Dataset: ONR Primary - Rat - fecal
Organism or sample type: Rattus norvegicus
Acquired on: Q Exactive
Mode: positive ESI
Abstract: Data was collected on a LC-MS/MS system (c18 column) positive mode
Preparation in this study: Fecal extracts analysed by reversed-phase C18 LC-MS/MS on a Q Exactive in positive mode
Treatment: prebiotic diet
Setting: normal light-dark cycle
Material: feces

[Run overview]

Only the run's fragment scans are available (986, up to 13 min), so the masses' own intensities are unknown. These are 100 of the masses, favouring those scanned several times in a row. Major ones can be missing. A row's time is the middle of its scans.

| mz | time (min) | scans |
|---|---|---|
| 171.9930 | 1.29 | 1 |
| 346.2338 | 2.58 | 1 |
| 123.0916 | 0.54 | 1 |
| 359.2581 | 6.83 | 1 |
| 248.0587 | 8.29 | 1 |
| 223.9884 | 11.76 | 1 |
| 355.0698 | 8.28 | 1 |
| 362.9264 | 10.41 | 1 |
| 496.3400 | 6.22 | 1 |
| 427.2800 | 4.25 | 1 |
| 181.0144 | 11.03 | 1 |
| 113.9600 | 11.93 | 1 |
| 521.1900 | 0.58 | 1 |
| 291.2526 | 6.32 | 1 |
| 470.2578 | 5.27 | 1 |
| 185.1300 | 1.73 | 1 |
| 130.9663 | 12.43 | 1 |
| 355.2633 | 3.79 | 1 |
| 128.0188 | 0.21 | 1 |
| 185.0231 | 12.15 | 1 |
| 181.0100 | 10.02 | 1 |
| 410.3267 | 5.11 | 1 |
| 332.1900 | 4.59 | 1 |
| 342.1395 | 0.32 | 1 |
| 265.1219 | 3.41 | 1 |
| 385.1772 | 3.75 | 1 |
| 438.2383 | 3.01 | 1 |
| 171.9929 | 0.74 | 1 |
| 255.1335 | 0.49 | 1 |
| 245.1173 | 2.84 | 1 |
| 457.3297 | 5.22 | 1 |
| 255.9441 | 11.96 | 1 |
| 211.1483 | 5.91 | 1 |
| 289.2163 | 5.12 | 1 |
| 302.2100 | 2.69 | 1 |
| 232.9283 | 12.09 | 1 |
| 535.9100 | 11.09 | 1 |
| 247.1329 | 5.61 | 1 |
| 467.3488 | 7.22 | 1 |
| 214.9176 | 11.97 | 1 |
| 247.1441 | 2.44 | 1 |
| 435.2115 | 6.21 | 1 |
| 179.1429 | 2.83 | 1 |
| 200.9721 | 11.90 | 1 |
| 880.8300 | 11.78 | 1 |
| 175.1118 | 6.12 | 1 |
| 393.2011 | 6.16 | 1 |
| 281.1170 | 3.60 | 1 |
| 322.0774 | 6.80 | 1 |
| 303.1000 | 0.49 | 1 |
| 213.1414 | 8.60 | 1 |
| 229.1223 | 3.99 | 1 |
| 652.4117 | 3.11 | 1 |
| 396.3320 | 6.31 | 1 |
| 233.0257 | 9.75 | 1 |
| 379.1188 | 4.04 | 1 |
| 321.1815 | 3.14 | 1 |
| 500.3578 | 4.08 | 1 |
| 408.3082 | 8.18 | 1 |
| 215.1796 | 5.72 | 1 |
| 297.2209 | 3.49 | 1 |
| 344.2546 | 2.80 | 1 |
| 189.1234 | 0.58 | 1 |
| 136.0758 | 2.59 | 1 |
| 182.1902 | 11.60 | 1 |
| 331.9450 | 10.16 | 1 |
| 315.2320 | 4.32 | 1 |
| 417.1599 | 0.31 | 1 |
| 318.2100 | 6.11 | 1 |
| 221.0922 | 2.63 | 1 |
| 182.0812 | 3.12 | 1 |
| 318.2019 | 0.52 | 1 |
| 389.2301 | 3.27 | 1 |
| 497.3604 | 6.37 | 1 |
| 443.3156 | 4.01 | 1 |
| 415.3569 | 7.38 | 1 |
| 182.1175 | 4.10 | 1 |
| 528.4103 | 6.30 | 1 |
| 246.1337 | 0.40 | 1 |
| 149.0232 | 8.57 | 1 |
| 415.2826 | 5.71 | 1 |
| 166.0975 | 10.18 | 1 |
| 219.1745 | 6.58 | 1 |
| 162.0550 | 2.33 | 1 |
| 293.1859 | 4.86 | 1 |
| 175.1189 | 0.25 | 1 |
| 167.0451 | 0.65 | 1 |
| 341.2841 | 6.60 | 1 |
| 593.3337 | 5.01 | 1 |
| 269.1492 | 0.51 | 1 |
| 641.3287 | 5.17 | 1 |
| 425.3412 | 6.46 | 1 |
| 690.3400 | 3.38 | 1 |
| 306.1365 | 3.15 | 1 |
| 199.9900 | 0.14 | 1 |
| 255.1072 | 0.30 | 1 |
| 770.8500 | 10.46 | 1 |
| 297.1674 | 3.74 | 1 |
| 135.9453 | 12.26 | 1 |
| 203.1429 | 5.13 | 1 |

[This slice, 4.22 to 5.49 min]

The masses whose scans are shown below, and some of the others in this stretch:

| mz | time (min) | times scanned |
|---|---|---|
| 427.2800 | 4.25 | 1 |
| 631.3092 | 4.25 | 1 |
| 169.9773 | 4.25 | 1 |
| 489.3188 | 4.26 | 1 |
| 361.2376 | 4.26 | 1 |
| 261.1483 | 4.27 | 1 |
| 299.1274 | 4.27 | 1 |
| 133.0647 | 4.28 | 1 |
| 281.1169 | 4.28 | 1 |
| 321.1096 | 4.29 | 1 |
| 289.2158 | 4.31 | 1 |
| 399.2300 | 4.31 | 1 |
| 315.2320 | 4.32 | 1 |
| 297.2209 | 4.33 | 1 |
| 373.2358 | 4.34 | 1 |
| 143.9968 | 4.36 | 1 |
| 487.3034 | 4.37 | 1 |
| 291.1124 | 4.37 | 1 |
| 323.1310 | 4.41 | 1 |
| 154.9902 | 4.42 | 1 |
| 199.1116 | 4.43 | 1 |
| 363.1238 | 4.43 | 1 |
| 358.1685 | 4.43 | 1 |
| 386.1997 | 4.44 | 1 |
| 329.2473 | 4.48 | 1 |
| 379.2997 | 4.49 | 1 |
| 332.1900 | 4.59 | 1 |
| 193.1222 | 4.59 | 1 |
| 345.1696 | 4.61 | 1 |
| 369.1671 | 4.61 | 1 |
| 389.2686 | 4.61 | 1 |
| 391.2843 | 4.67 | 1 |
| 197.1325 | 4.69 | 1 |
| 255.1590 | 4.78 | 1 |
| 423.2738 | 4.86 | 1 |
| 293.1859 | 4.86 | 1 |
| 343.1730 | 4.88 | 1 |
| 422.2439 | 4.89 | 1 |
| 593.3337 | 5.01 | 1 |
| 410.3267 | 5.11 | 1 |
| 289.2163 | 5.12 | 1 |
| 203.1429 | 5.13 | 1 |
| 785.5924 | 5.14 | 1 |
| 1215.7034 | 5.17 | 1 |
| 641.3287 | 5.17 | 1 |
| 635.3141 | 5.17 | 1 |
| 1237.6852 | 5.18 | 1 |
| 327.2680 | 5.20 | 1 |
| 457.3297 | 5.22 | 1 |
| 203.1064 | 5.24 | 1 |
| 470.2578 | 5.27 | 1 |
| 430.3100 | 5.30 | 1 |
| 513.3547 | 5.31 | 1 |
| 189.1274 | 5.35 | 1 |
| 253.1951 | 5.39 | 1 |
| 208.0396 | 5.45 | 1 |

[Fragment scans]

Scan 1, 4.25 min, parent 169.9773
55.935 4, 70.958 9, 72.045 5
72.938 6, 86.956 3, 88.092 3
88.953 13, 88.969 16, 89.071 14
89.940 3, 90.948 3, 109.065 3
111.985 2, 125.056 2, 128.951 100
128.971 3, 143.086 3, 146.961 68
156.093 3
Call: Reads as inorganic or metal-containing ion.

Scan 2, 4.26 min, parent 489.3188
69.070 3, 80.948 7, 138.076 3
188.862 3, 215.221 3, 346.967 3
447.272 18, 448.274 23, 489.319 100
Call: Composition C27H46NaO6+; not identified further. A better scan would help confirm this.

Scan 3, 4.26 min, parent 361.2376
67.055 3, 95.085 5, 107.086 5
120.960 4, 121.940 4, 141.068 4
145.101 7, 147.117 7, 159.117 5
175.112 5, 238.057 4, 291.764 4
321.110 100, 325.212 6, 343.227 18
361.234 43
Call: Composition C22H33O4+; not identified further. A better scan would help confirm this. Some main peaks are unassigned, so the spectrum may be mixed.

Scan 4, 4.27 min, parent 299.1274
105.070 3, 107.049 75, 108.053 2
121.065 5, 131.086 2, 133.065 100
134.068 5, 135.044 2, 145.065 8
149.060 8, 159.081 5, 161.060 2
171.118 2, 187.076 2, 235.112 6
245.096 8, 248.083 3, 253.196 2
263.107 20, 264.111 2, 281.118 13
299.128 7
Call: [M+H]+ of Enterolactone (C18H18O4); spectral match. O=C1OCC(Cc2cccc(O)c2)C1Cc1cccc(O)c1 Isomers are not excluded. Belongs to Lignans, neolignans and related compounds / Furanoid lignans.
Peak assignments:
105.070: C8H9+
107.049: C7H7O+
121.065: C8H9O+
133.065: C9H9O+
135.044: C8H7O2+
145.065: C10H9O+
149.060: C9H9O2+
159.081: C11H11O+
161.060: C10H9O2+
187.076: C12H11O2+
235.112: C17H15O+ (CH2O2 + H2O lost)
245.096: C18H13O+ (3 H2O lost)
263.107: C18H15O2+ (2 H2O lost)
281.118: C18H17O3+ (H2O lost)
299.128: precursor

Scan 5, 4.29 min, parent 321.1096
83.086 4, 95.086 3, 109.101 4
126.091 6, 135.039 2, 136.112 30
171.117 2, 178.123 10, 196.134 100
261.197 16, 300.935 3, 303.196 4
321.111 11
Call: Appears at about the same time as scan 4, and together they fit one molecule, C18H18O4, as [M+H]+ there and [M+Na]+ here. So this ion is probably C18H18NaO4+.

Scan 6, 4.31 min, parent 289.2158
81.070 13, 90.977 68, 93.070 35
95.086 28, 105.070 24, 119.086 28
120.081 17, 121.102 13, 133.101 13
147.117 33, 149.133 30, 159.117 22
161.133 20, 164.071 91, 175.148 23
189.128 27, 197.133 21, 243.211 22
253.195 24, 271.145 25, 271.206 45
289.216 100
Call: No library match. No formula scored well. Neutral losses: H2O to 271.206, 2 H2O to 253.195, CH2O2 to 243.211. Small ions: 161.133 C12H17+, 159.117 C12H15+, 149.133 C11H17+, 147.117 C11H15+, 133.101 C10H13+, 121.102 C9H13+, 119.086 C9H11+, 105.070 C8H9+, 95.086 C7H11+, 93.070 C7H9+, 81.070 C6H9+.

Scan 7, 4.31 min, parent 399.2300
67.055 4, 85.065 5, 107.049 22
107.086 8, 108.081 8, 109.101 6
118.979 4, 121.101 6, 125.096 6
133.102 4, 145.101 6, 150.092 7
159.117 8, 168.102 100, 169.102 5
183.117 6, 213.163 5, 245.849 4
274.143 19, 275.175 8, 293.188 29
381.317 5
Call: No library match. No formula scored well. Small ions: 168.102 C9H14NO2+, 159.117 C12H15+, 150.092 C9H12NO+, 125.096 C8H13O+, 121.101 C9H13+, 109.101 C8H13+, 108.081 C7H10N+, 107.086 C8H11+, 107.049 C7H7O+, 85.065 C5H9O+.

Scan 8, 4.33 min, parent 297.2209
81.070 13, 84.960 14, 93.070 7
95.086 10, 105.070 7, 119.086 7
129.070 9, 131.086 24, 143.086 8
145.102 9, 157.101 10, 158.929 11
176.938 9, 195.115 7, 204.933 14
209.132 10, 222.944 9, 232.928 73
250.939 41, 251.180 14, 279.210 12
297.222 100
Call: Reads as inorganic or metal-containing ion.

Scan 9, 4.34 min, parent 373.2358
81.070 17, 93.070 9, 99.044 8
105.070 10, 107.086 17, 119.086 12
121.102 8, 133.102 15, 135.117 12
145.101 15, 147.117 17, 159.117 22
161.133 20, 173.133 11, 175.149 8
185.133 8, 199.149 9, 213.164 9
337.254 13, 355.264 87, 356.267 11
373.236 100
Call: Tentative composition C21H34NaO4+.
Possible structures for C21H34O4 [M+Na]+ (probability):
Tetrahydrocorticosterone, CC12CC(O)C3C(CCC4CC(O)CCC43C)C1CCC2C(=O)CO 0.38
something else 0.62
Peak assignments:
81.070: C6H9+
93.070: C7H9+
99.044: C5H7O2+
105.070: C8H9+
107.086: C8H11+
119.086: C9H11+
121.102: C9H13+
133.102: C10H13+
135.117: C10H15+
145.101: C11H13+
147.117: C11H15+
159.117: C12H15+
161.133: C12H17+
173.133: C13H17+
175.149: C13H19+
185.133: C14H17+
199.149: C15H19+
213.164: C16H21+
373.236: precursor

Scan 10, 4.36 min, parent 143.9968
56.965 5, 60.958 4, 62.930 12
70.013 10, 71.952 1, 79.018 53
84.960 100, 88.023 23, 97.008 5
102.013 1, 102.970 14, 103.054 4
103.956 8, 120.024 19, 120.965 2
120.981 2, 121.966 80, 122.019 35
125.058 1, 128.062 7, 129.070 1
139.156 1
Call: Reads as inorganic or metal-containing ion. A better scan would help confirm this.

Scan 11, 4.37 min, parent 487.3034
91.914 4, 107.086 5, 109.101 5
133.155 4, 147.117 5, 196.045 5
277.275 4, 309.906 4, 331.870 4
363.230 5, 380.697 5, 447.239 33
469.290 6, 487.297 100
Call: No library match. No formula scored well. Small ions: 147.117 C11H15+, 109.101 C8H13+, 107.086 C8H11+.

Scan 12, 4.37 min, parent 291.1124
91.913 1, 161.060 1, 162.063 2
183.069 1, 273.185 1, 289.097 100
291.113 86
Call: Tentative composition C18H15N2O2+. A better scan would help confirm this.

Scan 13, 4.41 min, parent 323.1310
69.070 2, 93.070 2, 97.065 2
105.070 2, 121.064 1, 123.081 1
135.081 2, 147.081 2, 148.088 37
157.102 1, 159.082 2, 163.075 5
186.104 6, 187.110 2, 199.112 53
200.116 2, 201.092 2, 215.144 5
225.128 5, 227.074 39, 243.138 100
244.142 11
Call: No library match. Tentative formulas, best first: C17H23O4S+ 0.80. Assuming C17H23O4S+: fragment formulas: 243.138 C16H19O2+, 227.074 C11H15O3S+, 225.128 C16H17O+, 215.144 C15H19O+, 199.112 C14H15O+, 163.075 C10H11O2+.

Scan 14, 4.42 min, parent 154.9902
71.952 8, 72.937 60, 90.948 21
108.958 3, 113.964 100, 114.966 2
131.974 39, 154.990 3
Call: Reads as inorganic or metal-containing ion.

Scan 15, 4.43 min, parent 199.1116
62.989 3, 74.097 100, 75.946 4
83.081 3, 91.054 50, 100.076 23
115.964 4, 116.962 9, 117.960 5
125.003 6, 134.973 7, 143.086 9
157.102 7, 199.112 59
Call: Composition C14H15O+; not identified further. A better scan would help confirm this.

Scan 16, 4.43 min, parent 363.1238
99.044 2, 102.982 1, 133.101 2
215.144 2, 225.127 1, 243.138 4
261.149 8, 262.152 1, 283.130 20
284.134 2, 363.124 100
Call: C17H24NaO5S+; most likely C17H24O5S as [M+Na]+. No structure assigned. Another ion of the same compound would help confirm this.
Peak assignments:
99.044: C5H7O2+
133.101: C10H13+
215.144: C15H19O+
243.138: C16H19O2+
261.149: C16H21O3+
283.130: C16H20NaO3+ (CH4O2S lost)
363.124: precursor

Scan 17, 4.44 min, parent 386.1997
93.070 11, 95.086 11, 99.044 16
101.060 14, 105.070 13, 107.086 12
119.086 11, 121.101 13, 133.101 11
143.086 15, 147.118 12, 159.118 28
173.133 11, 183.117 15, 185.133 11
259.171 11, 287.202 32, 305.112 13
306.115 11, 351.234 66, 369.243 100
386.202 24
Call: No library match. No formula scored well. Small ions: 173.133 C13H17+, 143.086 C11H11+, 133.101 C10H13+, 121.101 C9H13+, 119.086 C9H11+, 107.086 C8H11+, 105.070 C8H9+, 99.044 C5H7O2+, 95.086 C7H11+, 93.070 C7H9+.

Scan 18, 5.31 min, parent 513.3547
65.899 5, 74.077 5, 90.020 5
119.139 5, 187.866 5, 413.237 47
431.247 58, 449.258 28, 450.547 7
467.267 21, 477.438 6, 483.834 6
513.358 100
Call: Tentative composition C30H50NaO5+. A better scan would help confirm this. Some main peaks are unassigned, so the spectrum may be mixed.

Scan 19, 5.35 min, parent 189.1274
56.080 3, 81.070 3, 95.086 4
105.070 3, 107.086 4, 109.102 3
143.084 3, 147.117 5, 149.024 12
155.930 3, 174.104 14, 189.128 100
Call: Tentative composition C13H17O+.
Possible structures (probability):
CC(C)=C1C=CC2CC=C(C=O)CC12 as [M+H]+ 0.17
CC(=O)C=CC12OC1(C)CC(O)CC2(C)C as [M+H-2H2O]+ 0.04
7-oxapentacyclo[7.5.0.01,6.02,11.02,12]tetradec-13-ene, C1=CC23C4COC2CCCC32C1C2C4 as [M+H]+ 0.04
something else 0.75
Peak assignments:
81.070: C6H9+
95.086: C7H11+ (C6H6O lost)
105.070: C8H9+ (C5H8O lost)
107.086: C8H11+ (C5H6O lost)
109.102: C8H13+ (C5H4O lost)
147.117: C11H15+ (C2H2O lost)
174.104: C12H14O+•
189.128: precursor

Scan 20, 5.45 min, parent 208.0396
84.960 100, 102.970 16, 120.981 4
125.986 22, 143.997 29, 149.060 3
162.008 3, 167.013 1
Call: Reads as calcium adduct ion (CaC7H10N3O2+).

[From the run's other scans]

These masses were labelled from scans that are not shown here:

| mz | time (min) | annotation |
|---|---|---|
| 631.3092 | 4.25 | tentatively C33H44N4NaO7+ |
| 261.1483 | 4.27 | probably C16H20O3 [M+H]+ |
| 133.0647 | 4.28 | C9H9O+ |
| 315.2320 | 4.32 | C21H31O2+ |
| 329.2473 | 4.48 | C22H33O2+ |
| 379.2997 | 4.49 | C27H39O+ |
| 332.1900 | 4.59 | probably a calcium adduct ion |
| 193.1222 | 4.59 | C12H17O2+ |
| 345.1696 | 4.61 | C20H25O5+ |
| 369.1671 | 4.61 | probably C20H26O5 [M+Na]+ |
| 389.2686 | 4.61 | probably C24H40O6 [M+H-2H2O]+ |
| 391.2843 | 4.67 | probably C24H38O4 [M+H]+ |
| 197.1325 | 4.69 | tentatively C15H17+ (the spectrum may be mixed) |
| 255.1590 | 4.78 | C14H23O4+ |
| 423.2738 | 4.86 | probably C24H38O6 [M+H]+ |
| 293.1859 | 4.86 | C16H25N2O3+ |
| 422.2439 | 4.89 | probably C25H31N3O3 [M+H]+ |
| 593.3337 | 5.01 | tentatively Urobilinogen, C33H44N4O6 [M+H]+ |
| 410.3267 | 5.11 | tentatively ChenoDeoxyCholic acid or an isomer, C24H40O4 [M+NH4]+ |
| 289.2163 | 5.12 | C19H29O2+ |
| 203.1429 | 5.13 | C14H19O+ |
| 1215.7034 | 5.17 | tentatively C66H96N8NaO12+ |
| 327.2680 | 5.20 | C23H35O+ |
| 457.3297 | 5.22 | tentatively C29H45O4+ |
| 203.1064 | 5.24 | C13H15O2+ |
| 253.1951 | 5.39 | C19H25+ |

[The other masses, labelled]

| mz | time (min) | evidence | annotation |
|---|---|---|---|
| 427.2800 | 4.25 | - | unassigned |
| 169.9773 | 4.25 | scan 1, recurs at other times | probably an inorganic or metal-containing ion (perhaps background, or a peak's tail) |
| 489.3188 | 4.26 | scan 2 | probably C27H46NaO6+ |
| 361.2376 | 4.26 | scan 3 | probably C22H33O4+ (the spectrum may be mixed) |
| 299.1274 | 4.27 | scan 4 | putatively Enterolactone, C18H18O4 [M+H]+ |
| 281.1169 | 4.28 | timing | probably [M+H-H2O]+ of the molecule that gives 299.1274 (putatively Enterolactone) |
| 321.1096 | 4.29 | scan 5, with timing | probably [M+Na]+ of the molecule that gives 299.1274 (putatively Enterolactone) |
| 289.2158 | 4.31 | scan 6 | unassigned |
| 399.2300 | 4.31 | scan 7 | unassigned |
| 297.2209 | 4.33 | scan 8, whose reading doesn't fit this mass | unassigned |
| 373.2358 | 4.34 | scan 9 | tentatively C21H34NaO4+ |
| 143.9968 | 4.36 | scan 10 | probably an inorganic or metal-containing ion |
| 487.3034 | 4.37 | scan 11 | unassigned |
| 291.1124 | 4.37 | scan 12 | tentatively C18H15N2O2+ |
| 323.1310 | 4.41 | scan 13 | unassigned |
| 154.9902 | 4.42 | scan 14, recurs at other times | probably an inorganic or metal-containing ion (perhaps background, or a peak's tail) |
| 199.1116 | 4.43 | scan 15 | probably C14H15O+ |
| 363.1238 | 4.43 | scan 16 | probably C17H24O5S [M+Na]+ |
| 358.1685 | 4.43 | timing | probably [M+NH4]+ of the molecule that gives 363.1238 (C17H24O5S) |
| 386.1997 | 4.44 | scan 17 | unassigned |
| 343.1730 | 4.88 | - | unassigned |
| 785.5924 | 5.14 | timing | probably [2M+H]+ of the molecule that gives 410.3267 (tentatively ChenoDeoxyCholic acid or an isomer) |
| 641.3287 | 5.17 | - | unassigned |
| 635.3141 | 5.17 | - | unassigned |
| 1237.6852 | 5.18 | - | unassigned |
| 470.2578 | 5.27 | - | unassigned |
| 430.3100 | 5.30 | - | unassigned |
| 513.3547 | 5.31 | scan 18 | tentatively C30H50NaO5+ (the spectrum may be mixed) |
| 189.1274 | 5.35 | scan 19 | tentatively C13H17O+ |
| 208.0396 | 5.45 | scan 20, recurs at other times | probably a calcium adduct ion (perhaps background, or a peak's tail) |

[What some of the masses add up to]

- At 4.27 min, 3 masses probably come from one molecule, putatively Enterolactone (C18H18O4): 299.1274 [M+H]+, 321.1096 [M+Na]+ and 281.1169 [M+H-H2O]+.
- At 4.43 min, 2 masses probably come from one molecule, C17H24O5S: 363.1238 [M+Na]+ and 358.1685 [M+NH4]+.
- At 5.11 min, 2 masses probably come from one molecule, tentatively ChenoDeoxyCholic acid or an isomer (C24H40O4): 410.3267 [M+NH4]+ and 785.5924 [2M+H]+.